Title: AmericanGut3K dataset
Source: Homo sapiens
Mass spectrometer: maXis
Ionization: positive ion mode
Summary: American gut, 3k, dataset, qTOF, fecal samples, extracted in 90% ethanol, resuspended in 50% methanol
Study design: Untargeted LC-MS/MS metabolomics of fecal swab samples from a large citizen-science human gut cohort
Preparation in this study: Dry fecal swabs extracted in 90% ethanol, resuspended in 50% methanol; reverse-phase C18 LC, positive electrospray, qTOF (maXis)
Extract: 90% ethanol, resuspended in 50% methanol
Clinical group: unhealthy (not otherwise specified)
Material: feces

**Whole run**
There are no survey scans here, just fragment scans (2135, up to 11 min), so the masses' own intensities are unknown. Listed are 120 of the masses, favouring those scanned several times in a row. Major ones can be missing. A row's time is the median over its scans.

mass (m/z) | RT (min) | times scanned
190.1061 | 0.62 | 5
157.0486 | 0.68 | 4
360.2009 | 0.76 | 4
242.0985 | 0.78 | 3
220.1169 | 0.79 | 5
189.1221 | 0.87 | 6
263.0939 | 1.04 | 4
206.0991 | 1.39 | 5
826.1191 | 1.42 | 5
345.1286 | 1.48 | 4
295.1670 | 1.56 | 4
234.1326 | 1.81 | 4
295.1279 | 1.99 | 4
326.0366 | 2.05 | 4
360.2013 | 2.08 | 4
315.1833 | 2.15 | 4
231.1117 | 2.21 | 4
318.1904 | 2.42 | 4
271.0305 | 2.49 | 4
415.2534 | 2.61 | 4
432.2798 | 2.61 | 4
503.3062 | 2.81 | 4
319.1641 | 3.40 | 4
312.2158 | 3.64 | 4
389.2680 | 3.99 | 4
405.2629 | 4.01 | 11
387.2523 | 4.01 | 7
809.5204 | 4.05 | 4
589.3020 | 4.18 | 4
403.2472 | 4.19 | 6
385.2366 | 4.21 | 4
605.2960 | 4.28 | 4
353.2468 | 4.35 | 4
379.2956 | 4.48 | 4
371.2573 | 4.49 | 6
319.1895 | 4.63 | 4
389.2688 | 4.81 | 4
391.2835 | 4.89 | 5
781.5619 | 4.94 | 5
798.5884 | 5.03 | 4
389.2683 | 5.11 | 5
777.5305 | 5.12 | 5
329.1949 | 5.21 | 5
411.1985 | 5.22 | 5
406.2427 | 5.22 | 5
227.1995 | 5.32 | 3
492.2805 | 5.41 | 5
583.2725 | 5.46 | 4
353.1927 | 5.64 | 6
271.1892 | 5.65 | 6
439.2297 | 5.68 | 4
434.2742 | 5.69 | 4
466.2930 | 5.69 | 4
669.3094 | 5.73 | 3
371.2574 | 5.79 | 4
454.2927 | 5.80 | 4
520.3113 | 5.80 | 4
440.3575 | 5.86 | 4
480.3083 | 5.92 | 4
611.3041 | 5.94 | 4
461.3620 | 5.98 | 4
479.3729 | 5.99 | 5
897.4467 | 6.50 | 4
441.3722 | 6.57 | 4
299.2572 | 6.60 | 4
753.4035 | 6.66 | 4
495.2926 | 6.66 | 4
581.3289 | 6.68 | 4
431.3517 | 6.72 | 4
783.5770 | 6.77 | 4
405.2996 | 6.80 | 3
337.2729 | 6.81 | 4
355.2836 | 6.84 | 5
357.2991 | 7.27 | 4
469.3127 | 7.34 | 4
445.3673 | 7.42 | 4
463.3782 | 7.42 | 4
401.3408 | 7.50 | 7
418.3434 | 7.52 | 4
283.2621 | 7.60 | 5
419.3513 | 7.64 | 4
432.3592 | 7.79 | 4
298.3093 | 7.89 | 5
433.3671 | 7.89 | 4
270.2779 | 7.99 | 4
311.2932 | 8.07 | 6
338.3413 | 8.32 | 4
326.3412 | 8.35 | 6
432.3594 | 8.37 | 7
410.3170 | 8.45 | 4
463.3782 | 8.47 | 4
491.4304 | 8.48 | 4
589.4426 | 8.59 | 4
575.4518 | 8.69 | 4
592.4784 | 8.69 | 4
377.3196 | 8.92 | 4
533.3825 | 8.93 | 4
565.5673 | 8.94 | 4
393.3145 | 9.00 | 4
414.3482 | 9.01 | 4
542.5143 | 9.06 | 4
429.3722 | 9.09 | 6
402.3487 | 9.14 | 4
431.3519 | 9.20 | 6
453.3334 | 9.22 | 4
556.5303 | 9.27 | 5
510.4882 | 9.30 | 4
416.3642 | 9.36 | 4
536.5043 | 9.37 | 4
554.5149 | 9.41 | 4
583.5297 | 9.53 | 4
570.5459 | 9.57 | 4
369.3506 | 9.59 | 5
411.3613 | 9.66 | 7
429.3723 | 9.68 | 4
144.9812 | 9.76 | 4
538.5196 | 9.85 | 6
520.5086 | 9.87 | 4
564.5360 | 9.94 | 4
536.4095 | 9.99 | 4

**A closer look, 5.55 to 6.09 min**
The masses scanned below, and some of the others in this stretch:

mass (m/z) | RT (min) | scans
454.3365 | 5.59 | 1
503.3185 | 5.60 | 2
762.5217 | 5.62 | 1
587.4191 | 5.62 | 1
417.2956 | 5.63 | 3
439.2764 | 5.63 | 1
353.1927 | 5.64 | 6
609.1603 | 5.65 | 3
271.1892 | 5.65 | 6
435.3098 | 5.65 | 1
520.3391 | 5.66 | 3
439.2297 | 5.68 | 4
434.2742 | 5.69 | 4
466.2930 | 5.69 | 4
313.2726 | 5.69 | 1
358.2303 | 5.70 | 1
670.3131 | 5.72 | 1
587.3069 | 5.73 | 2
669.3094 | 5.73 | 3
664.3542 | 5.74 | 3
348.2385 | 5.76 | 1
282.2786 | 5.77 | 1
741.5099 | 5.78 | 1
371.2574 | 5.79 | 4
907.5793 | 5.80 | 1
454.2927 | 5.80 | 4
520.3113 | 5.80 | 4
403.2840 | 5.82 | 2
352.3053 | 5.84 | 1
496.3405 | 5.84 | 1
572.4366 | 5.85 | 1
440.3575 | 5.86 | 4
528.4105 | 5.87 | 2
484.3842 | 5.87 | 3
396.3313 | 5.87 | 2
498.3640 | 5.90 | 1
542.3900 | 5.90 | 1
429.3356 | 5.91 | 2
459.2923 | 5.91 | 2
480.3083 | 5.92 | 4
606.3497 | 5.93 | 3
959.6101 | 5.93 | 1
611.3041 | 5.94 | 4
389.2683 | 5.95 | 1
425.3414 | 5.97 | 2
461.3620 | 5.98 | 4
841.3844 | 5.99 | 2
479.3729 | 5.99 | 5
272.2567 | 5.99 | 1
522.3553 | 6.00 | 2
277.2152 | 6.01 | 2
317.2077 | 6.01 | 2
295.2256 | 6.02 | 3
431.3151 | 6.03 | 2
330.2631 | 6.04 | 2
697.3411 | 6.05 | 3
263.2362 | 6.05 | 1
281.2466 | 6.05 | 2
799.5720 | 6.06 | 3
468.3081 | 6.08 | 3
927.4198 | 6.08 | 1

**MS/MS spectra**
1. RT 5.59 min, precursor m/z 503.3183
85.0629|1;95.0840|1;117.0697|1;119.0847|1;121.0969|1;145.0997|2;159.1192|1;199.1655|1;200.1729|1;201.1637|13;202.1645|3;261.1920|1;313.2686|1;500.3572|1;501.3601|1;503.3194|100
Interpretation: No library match. Formula: undetermined. By mass alone: 119.0847 C9H11+, 117.0697 C9H9+.

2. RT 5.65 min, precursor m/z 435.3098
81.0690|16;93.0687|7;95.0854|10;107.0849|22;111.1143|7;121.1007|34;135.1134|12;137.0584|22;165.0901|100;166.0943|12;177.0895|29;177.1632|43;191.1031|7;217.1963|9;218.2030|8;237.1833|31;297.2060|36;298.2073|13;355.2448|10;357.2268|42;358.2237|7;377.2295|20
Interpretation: Tentative composition C21H43N2O7+. This ion alone may not settle the call.
Fragment ions: 377.2295: C17H33N2O7+ (C4H10 lost); 357.2268: C19H33O6+; 237.1833: C15H25O2+; 191.1031: C7H15N2O4+; 177.1632: C13H21+; 177.0895: C11H13O2+; 165.0901: C10H13O2+; 137.0584: C8H9O2+; 135.1134: C5H15N2O2+; 121.1007: C9H13+; 107.0849: C8H11+; 95.0854: C7H11+; 93.0687: C7H9+; 81.0690: C6H9+

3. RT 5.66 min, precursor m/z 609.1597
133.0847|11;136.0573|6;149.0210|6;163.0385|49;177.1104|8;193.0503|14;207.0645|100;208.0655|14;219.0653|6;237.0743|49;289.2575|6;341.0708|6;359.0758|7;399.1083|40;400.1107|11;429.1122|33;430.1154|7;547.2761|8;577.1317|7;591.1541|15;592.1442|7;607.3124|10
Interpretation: Ion C31H29O13+, likely [M+H]+ of C31H28O13; structure open.
Fragment ions: 577.1317: C30H25O12+ (CH4O lost); 359.0758: C18H15O8+; 341.0708: C11H17O12+; 237.0743: C12H13O5+; 219.0653: C12H11O4+; 207.0645: C11H11O4+; 177.1104: C8H17O4+; 163.0385: C9H7O3+; 133.0847: C6H13O3+

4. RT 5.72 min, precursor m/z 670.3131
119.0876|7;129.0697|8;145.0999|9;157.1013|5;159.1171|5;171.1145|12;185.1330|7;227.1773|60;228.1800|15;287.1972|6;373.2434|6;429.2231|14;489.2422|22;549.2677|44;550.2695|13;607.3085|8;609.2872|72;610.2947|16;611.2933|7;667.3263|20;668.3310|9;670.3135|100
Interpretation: Tentative composition C31H50NaO14+. What was isolated is the M+1 isotope of that ion.

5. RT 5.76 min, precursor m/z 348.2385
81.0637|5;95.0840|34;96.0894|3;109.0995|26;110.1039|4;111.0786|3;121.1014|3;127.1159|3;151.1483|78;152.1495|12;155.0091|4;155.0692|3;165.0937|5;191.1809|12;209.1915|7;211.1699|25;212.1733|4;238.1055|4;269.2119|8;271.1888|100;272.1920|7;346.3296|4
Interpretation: Ion C17H34NO6+, likely [M+NH4]+ of C17H30O6; structure open. Class: Carboxylic acids and derivatives.
Chance of each structure for C17H30O6 [M+NH4]+: (3,7-diacetyloxy-2,8-dimethylnonan-5-yl) acetate, CC(=O)OC(CC(OC(C)=O)C(C)C)CC(OC(C)=O)C(C)C, p=0.13; CCCCCCCCC(OC(C)=O)C(COC(C)=O)OC(C)=O (in silico), p=0.11; none of these, p=0.76
Fragment ions: 271.1888: C15H27O4+ (C2H7NO2 lost); 269.2119: C16H29O3+ (CH5NO3 lost); 211.1699: C13H23O2+; 151.1483: C11H19+; 109.0995: C8H13+; 95.0840: C7H11+

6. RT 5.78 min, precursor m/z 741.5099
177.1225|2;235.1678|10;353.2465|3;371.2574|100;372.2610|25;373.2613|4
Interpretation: Tentative composition C48H69O6+. A better scan would help confirm this.
Fragment ions: 371.2574: C24H35O3+; 235.1678: C15H23O2+

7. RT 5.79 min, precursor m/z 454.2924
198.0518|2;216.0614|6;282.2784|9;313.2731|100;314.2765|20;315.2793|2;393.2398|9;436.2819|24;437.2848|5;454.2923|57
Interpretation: [M+H]+ of LPE 16:0, C21H44NO7P (rule-based lipid annotation). Branching and the place of the chain on the backbone are not determined.
Fragment ions: 454.2923: precursor; 436.2819: C21H43NO6P+ (H2O lost); 393.2398: C19H38O6P+ (C2H7NO lost); 313.2731: C19H37O3+; 282.2784: C18H36NO+; 216.0614: C5H15NO6P+

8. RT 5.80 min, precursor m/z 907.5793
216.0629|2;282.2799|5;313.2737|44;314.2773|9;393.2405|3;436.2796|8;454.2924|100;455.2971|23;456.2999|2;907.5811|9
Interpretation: Appears at about the same time as scan 7, and together they fit one molecule, C21H44NO7P, as [M+H]+ there and [2M+H]+ here. That would make the ion C42H89N2O14P2+.
Fragment ions: 907.5811: precursor; 282.2799: C18H36NO+

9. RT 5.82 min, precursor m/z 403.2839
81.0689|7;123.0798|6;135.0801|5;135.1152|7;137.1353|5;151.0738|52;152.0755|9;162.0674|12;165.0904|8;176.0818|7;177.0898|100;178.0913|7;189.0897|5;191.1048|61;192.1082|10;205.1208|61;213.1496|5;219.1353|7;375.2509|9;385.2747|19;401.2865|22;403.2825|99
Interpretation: Ion formula C25H39O4+; adduct and structure open. Class: Prenol lipids.
Fragment ions: 403.2825: precursor; 385.2747: C25H37O3+ (H2O lost); 375.2509: C23H35O4+ (C2H4 lost); 219.1353: C14H19O2+; 205.1208: C13H17O2+; 191.1048: C12H15O2+; 189.0897: C12H13O2+; 177.0898: C11H13O2+; 165.0904: C10H13O2+; 151.0738: C9H11O2+; 135.1152: C10H15+; 135.0801: C9H11O+; 123.0798: C8H11O+; 81.0689: C6H9+

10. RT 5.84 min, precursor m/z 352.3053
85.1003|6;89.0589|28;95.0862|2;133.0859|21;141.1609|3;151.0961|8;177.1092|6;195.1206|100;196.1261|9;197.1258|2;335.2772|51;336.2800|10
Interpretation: Ion C18H42NO5+, likely [M+NH4]+ of C18H38O5; structure open. Class: Organooxygen compounds.
Chance of each structure for C18H38O5 [M+NH4]+: 2-[2-[2-(2-decoxyethoxy)ethoxy]ethoxy]ethanol, CCCCCCCCCCOCCOCCOCCOCCO, p=0.49; 2-[2-[2-[2-(2-methylnonoxy)ethoxy]ethoxy]ethoxy]ethanol, CCCCCCCC(C)COCCOCCOCCOCCO, p=0.06; 2-[2-[2-[2-(8-methylnonoxy)ethoxy]ethoxy]ethoxy]ethanol, CC(C)CCCCCCCOCCOCCOCCOCCO, p=0.06; 2-[2-[2-[2-(2-propylheptoxy)ethoxy]ethoxy]ethoxy]ethanol, CCCCCC(CCC)COCCOCCOCCOCCO, p=0.04; none of these, p=0.35
Fragment ions: 335.2772: C18H39O5+ (NH3 lost); 195.1206: C8H19O5+; 151.0961: C6H15O4+; 85.1003: C6H13+

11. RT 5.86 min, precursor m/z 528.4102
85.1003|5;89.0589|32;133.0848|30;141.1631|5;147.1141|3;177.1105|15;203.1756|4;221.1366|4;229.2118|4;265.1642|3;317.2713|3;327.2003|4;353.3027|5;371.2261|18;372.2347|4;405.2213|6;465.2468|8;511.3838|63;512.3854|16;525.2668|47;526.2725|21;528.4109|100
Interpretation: Ion C26H58NO9+, likely [M+NH4]+ of C26H54O9; structure open. Class: Organooxygen compounds.
Chance of each structure for C26H54O9 [M+NH4]+: CCCCCCCCCCOCCOCCOCCOCCOCCOCCOCCOCCO, p=0.45; CC(C)CCCCCCCOCCOCCOCCOCCOCCOCCOCCOCCO, p=0.05; CCCCCC(CCC)COCCOCCOCCOCCOCCOCCOCCOCCO, p=0.04; none of these, p=0.46
Fragment ions: 528.4109: precursor; 511.3838: C26H55O9+ (NH3 lost); 371.2261: C16H35O9+; 327.2003: C14H31O8+; 265.1642: C12H25O6+; 221.1366: C10H21O5+; 177.1105: C8H17O4+; 141.1631: C10H21+; 133.0848: C6H13O3+; 89.0589: C4H9O2+; 85.1003: C6H13+

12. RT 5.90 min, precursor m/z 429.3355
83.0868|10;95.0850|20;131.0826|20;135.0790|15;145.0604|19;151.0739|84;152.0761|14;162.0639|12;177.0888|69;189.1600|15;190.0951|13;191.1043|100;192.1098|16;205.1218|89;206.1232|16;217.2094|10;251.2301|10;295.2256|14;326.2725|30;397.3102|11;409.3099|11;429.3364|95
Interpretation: Ion formula C28H45O3+; adduct and structure open.
Fragment ions: 397.3102: C27H41O2+ (CH4O lost); 295.2256: C18H31O3+; 205.1218: C13H17O2+; 191.1043: C12H15O2+; 177.0888: C11H13O2+; 151.0739: C9H11O2+; 135.0790: C9H11O+; 95.0850: C7H11+

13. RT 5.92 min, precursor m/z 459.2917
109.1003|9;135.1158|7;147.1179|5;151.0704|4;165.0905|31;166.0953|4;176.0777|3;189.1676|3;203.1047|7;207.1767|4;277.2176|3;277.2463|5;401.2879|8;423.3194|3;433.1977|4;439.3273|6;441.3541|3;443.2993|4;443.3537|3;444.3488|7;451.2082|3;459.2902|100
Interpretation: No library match. Formula: undetermined. By mass alone: 135.1158 C10H15+, 109.1003 C8H13+.

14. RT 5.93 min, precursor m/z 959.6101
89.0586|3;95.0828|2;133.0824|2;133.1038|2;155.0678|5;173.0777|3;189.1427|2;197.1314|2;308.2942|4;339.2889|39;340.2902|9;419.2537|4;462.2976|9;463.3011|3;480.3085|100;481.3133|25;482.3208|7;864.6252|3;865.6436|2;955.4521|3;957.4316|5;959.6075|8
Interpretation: Ion formula C46H93N2O14P2+; adduct and structure open. Class: Glycerophospholipids.

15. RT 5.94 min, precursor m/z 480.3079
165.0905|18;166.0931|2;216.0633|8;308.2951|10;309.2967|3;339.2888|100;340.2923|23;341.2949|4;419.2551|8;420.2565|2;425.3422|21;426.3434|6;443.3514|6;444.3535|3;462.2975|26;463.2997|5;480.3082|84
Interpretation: Fragments are those of a lysophosphatidylethanolamine. Mass fits LPE 18:1, C23H46NO7P, as [M+H]+. Double-bond position and branching are not determined.
Fragment ions: 480.3082: precursor; 462.2975: C23H45NO6P+ (H2O lost); 419.2551: C21H40O6P+ (C2H7NO lost); 339.2888: C21H39O3+; 308.2951: C20H38NO+; 165.0905: C10H13O2+

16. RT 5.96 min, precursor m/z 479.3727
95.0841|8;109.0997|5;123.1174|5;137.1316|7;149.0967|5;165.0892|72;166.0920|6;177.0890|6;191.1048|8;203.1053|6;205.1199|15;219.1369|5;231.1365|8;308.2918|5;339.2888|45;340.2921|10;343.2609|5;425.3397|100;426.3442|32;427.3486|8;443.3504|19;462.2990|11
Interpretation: Tentatively Cc1c(C)c2c(c(C)c1O)CCC(C)(CCCC(C)CCCC(C)(O)CCC(O)C(C)(C)O)O2 or a related isomer (C29H50O5, [M+H]+). Class: Prenol lipids.
Chance of each structure for C29H50O5 [M+H]+: Cc1c(C)c2c(c(C)c1O)CCC(C)(CCCC(C)CCCC(C)(O)CCC(O)C(C)(C)O)O2, p=0.33; Cc1c(C)c2c(c(C)c1O)CCC(C)(CCCC(CO)CCCC(CO)CCCC(C)CO)O2, p=0.08; CCC(O)C(O)CCC(C)(O)CCCC(C)CCCC1(C)CCc2c(C)c(O)c(C)c(C)c2O1, p=0.04; none of these, p=0.55
Fragment ions: 443.3504: C29H47O3+ (2 H2O lost); 425.3397: C29H45O2+ (3 H2O lost); 339.2888: C21H39O3+; 231.1365: C15H19O2+; 219.1369: C14H19O2+; 205.1199: C13H17O2+; 203.1053: C13H15O2+; 191.1048: C12H15O2+; 177.0890: C11H13O2+; 165.0892: C10H13O2+; 149.0967: C10H13O+; 137.1316: C10H17+; 123.1174: C9H15+; 109.0997: C8H13+; 95.0841: C7H11+

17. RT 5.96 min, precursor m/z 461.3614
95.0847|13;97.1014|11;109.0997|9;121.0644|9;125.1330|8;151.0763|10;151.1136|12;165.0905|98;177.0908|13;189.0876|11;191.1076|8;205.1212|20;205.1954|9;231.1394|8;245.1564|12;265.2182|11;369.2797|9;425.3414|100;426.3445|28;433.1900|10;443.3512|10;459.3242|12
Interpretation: Elutes with scan 16, and the two masses fit one molecule, C29H50O5, as [M+H]+ there and [M+H-H2O]+ here. The ion is then C29H49O4+.
Fragment ions: 443.3512: C29H47O3+ (H2O lost); 425.3414: C29H45O2+ (2 H2O lost); 205.1954: C15H25+; 205.1212: C13H17O2+; 177.0908: C11H13O2+; 165.0905: C10H13O2+; 125.1330: C9H17+; 121.0644: C8H9O+; 109.0997: C8H13+; 97.1014: C7H13+; 95.0847: C7H11+

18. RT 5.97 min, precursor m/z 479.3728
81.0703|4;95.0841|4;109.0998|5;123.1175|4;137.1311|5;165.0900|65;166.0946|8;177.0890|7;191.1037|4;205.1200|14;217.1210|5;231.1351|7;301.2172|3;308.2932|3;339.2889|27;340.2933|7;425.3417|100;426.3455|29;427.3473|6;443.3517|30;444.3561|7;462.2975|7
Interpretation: Ion C29H51O5+, likely [M+H]+ of C29H50O5; structure open. Class: Prenol lipids.
Chance of each structure for C29H50O5 [M+H]+: Cc1c(C)c2c(c(C)c1O)CCC(C)(CCCC(C)CCCC(C)(O)CCC(O)C(C)(C)O)O2, p=0.29; Cc1c(C)c2c(c(C)c1O)CCC(C)(CCCC(CO)CCCC(CO)CCCC(C)CO)O2, p=0.07; CCC(O)C(O)CCC(C)(O)CCCC(C)CCCC1(C)CCc2c(C)c(O)c(C)c(C)c2O1, p=0.06; none of these, p=0.58
Fragment ions: 443.3517: C29H47O3+ (2 H2O lost); 425.3417: C29H45O2+ (3 H2O lost); 339.2889: C21H39O3+; 231.1351: C15H19O2+; 217.1210: C14H17O2+; 205.1200: C13H17O2+; 177.0890: C11H13O2+; 165.0900: C10H13O2+; 137.1311: C10H17+; 109.0998: C8H13+; 95.0841: C7H11+; 81.0703: C6H9+

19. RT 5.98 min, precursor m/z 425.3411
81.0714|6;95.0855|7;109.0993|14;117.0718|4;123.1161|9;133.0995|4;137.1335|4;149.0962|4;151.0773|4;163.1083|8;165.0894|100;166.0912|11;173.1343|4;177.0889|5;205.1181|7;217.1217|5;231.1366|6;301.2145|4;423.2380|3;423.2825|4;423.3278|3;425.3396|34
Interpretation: Ion formula C29H45O2+; adduct and structure open. Class: Prenol lipids. Possibly formed in the source.
Fragment ions: 425.3396: precursor; 231.1366: C15H19O2+; 217.1217: C14H17O2+; 177.0889: C11H13O2+; 165.0894: C10H13O2+; 123.1161: C9H15+; 109.0993: C8H13+; 95.0855: C7H11+

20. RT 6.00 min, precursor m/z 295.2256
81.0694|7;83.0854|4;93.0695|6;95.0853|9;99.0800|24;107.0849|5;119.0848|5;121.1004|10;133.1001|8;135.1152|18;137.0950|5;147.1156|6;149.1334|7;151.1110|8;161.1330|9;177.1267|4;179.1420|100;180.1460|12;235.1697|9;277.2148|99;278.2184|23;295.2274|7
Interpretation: C18H30O3, seen as [M+H]+: FA 18:3;O. Class: fatty acid.
Fragment ions: 295.2274: precursor; 277.2148: C18H29O2+ (H2O lost); 235.1697: C15H23O2+ (C3H8O lost); 179.1420: C12H19O+; 177.1267: C12H17O+; 161.1330: C12H17+; 151.1110: C10H15O+; 147.1156: C11H15+; 137.0950: C9H13O+; 135.1152: C10H15+; 133.1001: C10H13+; 121.1004: C9H13+; 119.0848: C9H11+; 107.0849: C8H11+; 99.0800: C6H11O+; 95.0853: C7H11+; 93.0695: C7H9+; 81.0694: C6H9+

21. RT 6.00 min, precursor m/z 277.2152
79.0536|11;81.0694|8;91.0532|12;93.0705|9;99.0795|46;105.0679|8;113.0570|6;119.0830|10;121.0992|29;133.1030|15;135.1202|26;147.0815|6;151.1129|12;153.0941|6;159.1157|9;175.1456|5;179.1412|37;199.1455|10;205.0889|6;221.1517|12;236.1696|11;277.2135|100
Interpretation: Comes out with scan 20, and together they fit one molecule, C18H30O3, as [M+H]+ there and [M+H-H2O]+ here. That would make the ion C18H29O2+.
Fragment ions: 277.2135: precursor; 221.1517: C14H21O2+ (C4H8 lost); 199.1455: C15H19+; 179.1412: C12H19O+ (C6H10O lost); 175.1456: C13H19+; 159.1157: C12H15+; 121.0992: C9H13+; 105.0679: C8H9+; 99.0795: C6H11O+; 93.0705: C7H9+; 91.0532: C7H7+; 81.0694: C6H9+; 79.0536: C6H7+

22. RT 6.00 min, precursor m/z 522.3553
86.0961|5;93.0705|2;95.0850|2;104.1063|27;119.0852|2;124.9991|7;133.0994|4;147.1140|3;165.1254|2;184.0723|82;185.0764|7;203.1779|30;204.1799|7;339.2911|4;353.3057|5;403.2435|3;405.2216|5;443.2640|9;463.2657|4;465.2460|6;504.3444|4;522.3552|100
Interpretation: LPC 18:1, C26H52NO7P, [M+H]+; lysophosphatidylcholine by its class-specific fragments. The chain is known only by its carbons and double bonds.
Fragment ions: 522.3552: precursor; 504.3444: C26H51NO6P+ (H2O lost); 203.1779: C15H23+; 184.0723: C5H15NO4P+; 133.0994: C10H13+; 124.9991: C2H6O4P+; 104.1063: C5H14NO+; 86.0961: C5H12N+

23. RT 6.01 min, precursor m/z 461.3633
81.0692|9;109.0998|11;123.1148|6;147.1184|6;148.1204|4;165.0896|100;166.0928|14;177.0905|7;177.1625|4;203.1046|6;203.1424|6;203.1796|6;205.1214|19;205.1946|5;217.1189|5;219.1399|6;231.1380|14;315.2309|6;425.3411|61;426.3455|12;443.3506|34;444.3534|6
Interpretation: Elutes with scan 16, and together they fit one molecule, C29H50O5, as [M+H]+ there and [M+H-H2O]+ here. So this ion is probably C29H49O4+.
Fragment ions: 443.3506: C29H47O3+ (H2O lost); 425.3411: C29H45O2+ (2 H2O lost); 315.2309: C21H31O2+; 231.1380: C15H19O2+; 205.1946: C15H25+; 205.1214: C13H17O2+; 203.1796: C15H23+; 203.1424: C14H19O+; 203.1046: C13H15O2+; 177.1625: C13H21+; 177.0905: C11H13O2+; 165.0896: C10H13O2+; 123.1148: C9H15+; 109.0998: C8H13+; 81.0692: C6H9+

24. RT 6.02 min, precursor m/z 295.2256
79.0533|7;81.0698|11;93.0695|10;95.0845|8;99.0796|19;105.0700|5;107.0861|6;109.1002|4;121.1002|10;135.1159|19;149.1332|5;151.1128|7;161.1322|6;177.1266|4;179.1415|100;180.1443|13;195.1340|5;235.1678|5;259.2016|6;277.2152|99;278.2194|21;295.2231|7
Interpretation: FA 18:3;O, C18H30O3, [M+H]+ (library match). (fatty acid).
Fragment ions: 295.2231: precursor; 277.2152: C18H29O2+ (H2O lost); 235.1678: C15H23O2+ (C3H8O lost); 179.1415: C12H19O+; 177.1266: C12H17O+; 161.1322: C12H17+; 135.1159: C10H15+; 121.1002: C9H13+; 109.1002: C8H13+; 107.0861: C8H11+; 105.0700: C8H9+; 99.0796: C6H11O+; 95.0845: C7H11+; 93.0695: C7H9+; 81.0698: C6H9+

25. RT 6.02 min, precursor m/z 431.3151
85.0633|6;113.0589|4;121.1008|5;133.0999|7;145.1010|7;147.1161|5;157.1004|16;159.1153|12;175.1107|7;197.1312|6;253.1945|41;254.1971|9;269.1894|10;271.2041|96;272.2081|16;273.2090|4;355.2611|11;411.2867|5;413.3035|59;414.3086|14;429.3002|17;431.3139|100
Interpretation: Ion formula C27H43O4+; adduct and structure open. Class: Steroids and steroid derivatives.
Fragment ions: 431.3139: precursor; 413.3035: C27H41O3+ (H2O lost); 355.2611: C24H35O2+ (C3H8O2 lost); 271.2041: C19H27O+; 269.1894: C19H25O+; 253.1945: C19H25+; 197.1312: C15H17+; 175.1107: C12H15O+; 159.1153: C12H15+; 157.1004: C12H13+; 147.1161: C11H15+; 145.1010: C11H13+; 133.0999: C10H13+; 121.1008: C9H13+; 113.0589: C6H9O2+; 85.0633: C5H9O+

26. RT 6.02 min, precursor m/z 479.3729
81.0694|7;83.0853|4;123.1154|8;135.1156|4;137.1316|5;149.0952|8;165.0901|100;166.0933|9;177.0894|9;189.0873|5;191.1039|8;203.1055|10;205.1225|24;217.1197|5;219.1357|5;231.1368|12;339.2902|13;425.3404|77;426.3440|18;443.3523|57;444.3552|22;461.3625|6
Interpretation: Ion C29H51O5+, likely [M+H]+ of C29H50O5; structure open. Class: Prenol lipids.
Chance of each structure for C29H50O5 [M+H]+: Cc1c(C)c2c(c(C)c1O)CCC(C)(CCCC(C)CCCC(C)(O)CCC(O)C(C)(C)O)O2, p=0.29; Cc1c(C)c2c(c(C)c1O)CCC(C)(CCCC(CO)CCCC(CO)CCCC(C)CO)O2, p=0.07; CCC(O)C(O)CCC(C)(O)CCCC(C)CCCC1(C)CCc2c(C)c(O)c(C)c(C)c2O1, p=0.06; none of these, p=0.58
Fragment ions: 461.3625: C29H49O4+ (H2O lost); 443.3523: C29H47O3+ (2 H2O lost); 425.3404: C29H45O2+ (3 H2O lost); 339.2902: C21H39O3+; 231.1368: C15H19O2+; 219.1357: C14H19O2+; 217.1197: C14H17O2+; 205.1225: C13H17O2+; 203.1055: C13H15O2+; 177.0894: C11H13O2+; 165.0901: C10H13O2+; 149.0952: C10H13O+; 137.1316: C10H17+; 135.1156: C10H15+; 123.1154: C9H15+; 83.0853: C6H11+; 81.0694: C6H9+

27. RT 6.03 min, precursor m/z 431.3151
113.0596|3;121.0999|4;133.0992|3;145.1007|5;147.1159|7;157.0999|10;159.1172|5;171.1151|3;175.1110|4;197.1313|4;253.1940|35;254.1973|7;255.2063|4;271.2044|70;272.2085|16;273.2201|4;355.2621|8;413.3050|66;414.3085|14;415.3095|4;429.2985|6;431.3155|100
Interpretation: Ion formula C27H43O4+; adduct and structure open. Class: Steroids and steroid derivatives.
Fragment ions: 431.3155: precursor; 413.3050: C27H41O3+ (H2O lost); 355.2621: C24H35O2+ (C3H8O2 lost); 273.2201: C19H29O+; 271.2044: C19H27O+; 253.1940: C19H25+; 197.1313: C15H17+; 175.1110: C12H15O+; 171.1151: C13H15+; 159.1172: C12H15+; 157.0999: C12H13+; 147.1159: C11H15+; 145.1007: C11H13+; 133.0992: C10H13+; 121.0999: C9H13+; 113.0596: C6H9O2+

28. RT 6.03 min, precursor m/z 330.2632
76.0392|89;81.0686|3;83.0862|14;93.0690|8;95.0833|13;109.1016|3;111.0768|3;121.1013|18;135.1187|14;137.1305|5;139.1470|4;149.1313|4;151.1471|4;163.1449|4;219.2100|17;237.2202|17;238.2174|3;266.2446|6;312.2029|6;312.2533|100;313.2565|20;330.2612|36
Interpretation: Level 2: 3-hydroxyhexadecanoyl glycine | C18H35NO4 | [M+H]+ | CCCCCCCCCCCCCC(O)CC(=O)NCC(=O)O Chain isomers are possible. Class: Organic acids and derivatives > Carboxylic acids and derivatives.
Fragment ions: 330.2612: precursor; 312.2533: C18H34NO3+ (H2O lost); 266.2446: C17H32NO+ (CH2O2 + H2O lost); 237.2202: C16H29O+ (C2H7NO3 lost); 219.2100: C16H27+; 151.1471: C11H19+; 149.1313: C11H17+; 139.1470: C10H19+; 137.1305: C10H17+; 121.1013: C9H13+; 109.1016: C8H13+; 93.0690: C7H9+; 83.0862: C6H11+; 81.0686: C6H9+; 76.0392: C2H6NO2+

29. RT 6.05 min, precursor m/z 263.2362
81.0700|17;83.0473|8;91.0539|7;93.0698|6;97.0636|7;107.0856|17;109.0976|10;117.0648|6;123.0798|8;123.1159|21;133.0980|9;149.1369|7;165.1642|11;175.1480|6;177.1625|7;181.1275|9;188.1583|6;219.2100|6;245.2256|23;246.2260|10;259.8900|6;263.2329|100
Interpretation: Ion formula C18H31O+; adduct and structure open.
Fragment ions: 263.2329: precursor; 245.2256: C18H29+ (H2O lost); 219.2100: C16H27+ (C2H4O lost); 177.1625: C13H21+ (C5H10O lost); 175.1480: C13H19+ (C5H12O lost); 165.1642: C12H21+ (C6H10O lost); 123.1159: C9H15+; 123.0798: C8H11O+; 107.0856: C8H11+; 97.0636: C6H9O+; 93.0698: C7H9+; 91.0539: C7H7+; 83.0473: C5H7O+; 81.0700: C6H9+

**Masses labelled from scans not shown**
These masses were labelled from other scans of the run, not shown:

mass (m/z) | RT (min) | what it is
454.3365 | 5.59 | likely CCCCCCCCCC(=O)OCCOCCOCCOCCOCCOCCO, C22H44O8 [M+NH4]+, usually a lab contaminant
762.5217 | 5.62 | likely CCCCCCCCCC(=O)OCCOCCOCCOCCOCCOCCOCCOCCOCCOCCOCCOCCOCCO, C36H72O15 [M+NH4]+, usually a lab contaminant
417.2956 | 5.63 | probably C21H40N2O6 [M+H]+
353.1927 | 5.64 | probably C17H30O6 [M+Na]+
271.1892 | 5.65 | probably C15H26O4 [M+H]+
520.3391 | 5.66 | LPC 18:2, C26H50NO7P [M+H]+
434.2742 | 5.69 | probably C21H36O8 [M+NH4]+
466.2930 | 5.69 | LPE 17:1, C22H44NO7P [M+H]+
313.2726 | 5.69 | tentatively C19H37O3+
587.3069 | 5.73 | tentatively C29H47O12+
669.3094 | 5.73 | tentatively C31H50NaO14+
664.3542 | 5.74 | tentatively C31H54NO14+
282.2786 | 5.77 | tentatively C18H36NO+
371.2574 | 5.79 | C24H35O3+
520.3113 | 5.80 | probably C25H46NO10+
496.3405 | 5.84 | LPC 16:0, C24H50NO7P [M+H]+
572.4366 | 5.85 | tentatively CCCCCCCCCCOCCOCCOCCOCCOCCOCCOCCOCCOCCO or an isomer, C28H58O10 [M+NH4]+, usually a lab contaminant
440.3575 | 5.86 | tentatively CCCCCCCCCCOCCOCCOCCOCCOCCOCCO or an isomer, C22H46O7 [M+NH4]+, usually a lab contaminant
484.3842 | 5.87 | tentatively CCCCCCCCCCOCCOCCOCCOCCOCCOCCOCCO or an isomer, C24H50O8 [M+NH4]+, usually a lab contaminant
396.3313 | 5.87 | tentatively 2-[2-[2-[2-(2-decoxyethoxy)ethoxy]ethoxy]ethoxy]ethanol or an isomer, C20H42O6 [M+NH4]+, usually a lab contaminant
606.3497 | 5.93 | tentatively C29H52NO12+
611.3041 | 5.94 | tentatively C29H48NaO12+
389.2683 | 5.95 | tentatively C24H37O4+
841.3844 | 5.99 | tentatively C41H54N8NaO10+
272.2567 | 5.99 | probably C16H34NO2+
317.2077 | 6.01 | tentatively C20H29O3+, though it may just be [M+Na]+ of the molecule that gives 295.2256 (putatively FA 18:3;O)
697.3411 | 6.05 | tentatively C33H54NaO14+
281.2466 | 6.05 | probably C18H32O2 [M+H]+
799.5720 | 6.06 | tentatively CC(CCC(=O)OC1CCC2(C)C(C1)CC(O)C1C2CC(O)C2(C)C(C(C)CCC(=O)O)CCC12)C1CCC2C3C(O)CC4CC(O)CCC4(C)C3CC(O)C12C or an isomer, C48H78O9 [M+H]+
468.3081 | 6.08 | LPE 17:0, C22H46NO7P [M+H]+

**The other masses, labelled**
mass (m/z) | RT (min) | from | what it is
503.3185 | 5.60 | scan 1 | unknown
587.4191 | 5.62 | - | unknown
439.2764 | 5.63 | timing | probably [M+Na]+ of the molecule that gives 417.2956 (C21H40N2O6)
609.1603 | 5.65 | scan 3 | probably C31H28O13 [M+H]+
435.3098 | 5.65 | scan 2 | tentatively C21H43N2O7+
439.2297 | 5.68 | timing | probably [M+Na]+ of the molecule that gives 434.2742 (C21H36O8)
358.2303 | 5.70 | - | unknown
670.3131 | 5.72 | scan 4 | perhaps an isotope peak of C31H50NaO14+
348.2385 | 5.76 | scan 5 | probably C17H30O6 [M+NH4]+
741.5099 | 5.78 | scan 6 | tentatively C48H69O6+
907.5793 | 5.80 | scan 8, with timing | probably [2M+H]+ of the molecule that gives 454.2927 (LPE 16:0)
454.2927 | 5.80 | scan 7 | LPE 16:0, C21H44NO7P [M+H]+
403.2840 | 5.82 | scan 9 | C25H39O4+
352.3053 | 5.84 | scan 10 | probably C18H38O5 [M+NH4]+, in a PEG-type series, so probably a contaminant
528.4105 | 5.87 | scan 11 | probably C26H54O9 [M+NH4]+, in a PEG-type series, so probably a contaminant
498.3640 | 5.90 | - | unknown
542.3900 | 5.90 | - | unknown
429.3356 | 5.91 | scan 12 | C28H45O3+
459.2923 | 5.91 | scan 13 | unknown
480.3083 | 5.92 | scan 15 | LPE 18:1, C23H46NO7P [M+H]+
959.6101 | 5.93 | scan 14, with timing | probably [2M+H]+ of the molecule that gives 480.3083 (LPE 18:1)
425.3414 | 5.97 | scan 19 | C29H45O2+
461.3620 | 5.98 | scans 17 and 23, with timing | probably [M+H-H2O]+ of the molecule that gives 479.3729 (C29H50O5)
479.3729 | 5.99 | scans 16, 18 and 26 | tentatively Cc1c(C)c2c(c(C)c1O)CCC(C)(CCCC(C)CCCC(C)(O)CCC(O)C(C)(C)O)O2 or an isomer, C29H50O5 [M+H]+
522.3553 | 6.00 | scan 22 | LPC 18:1, C26H52NO7P [M+H]+
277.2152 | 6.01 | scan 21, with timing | probably [M+H-H2O]+ of the molecule that gives 295.2256 (putatively FA 18:3;O)
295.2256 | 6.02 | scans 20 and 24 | putatively FA 18:3;O, C18H30O3 [M+H]+
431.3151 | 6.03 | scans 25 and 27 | C27H43O4+
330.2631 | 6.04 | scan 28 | putatively 3-hydroxyhexadecanoyl glycine or an isomer, C18H35NO4 [M+H]+
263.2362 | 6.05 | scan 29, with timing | probably [M+H-H2O]+ of the molecule that gives 281.2466 (C18H32O2)
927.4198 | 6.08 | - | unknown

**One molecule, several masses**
- At 5.63 min, 2 masses probably come from one molecule, C21H40N2O6: 417.2956 [M+H]+ and 439.2764 [M+Na]+.
- At 5.69 min, 2 masses probably come from one molecule, C21H36O8: 434.2742 [M+NH4]+ and 439.2297 [M+Na]+.
- At 5.80 min, 2 masses probably come from one molecule, LPE 16:0 (C21H44NO7P): 454.2927 [M+H]+ and 907.5793 [2M+H]+.
- At 5.92 min, 2 masses probably come from one molecule, LPE 18:1 (C23H46NO7P): 480.3083 [M+H]+ and 959.6101 [2M+H]+.
- At 5.99 min, 2 masses probably come from one molecule, tentatively Cc1c(C)c2c(c(C)c1O)CCC(C)(CCCC(C)CCCC(C)(O)CCC(O)C(C)(C)O)O2 or an isomer (C29H50O5): 479.3729 [M+H]+ and 461.3620 [M+H-H2O]+.
- At 6.02 min, 2 masses probably come from one molecule, putatively FA 18:3;O (C18H30O3): 295.2256 [M+H]+ and 277.2152 [M+H-H2O]+.
- At 6.05 min, 2 masses probably come from one molecule, C18H32O2: 281.2466 [M+H]+ and 263.2362 [M+H-H2O]+.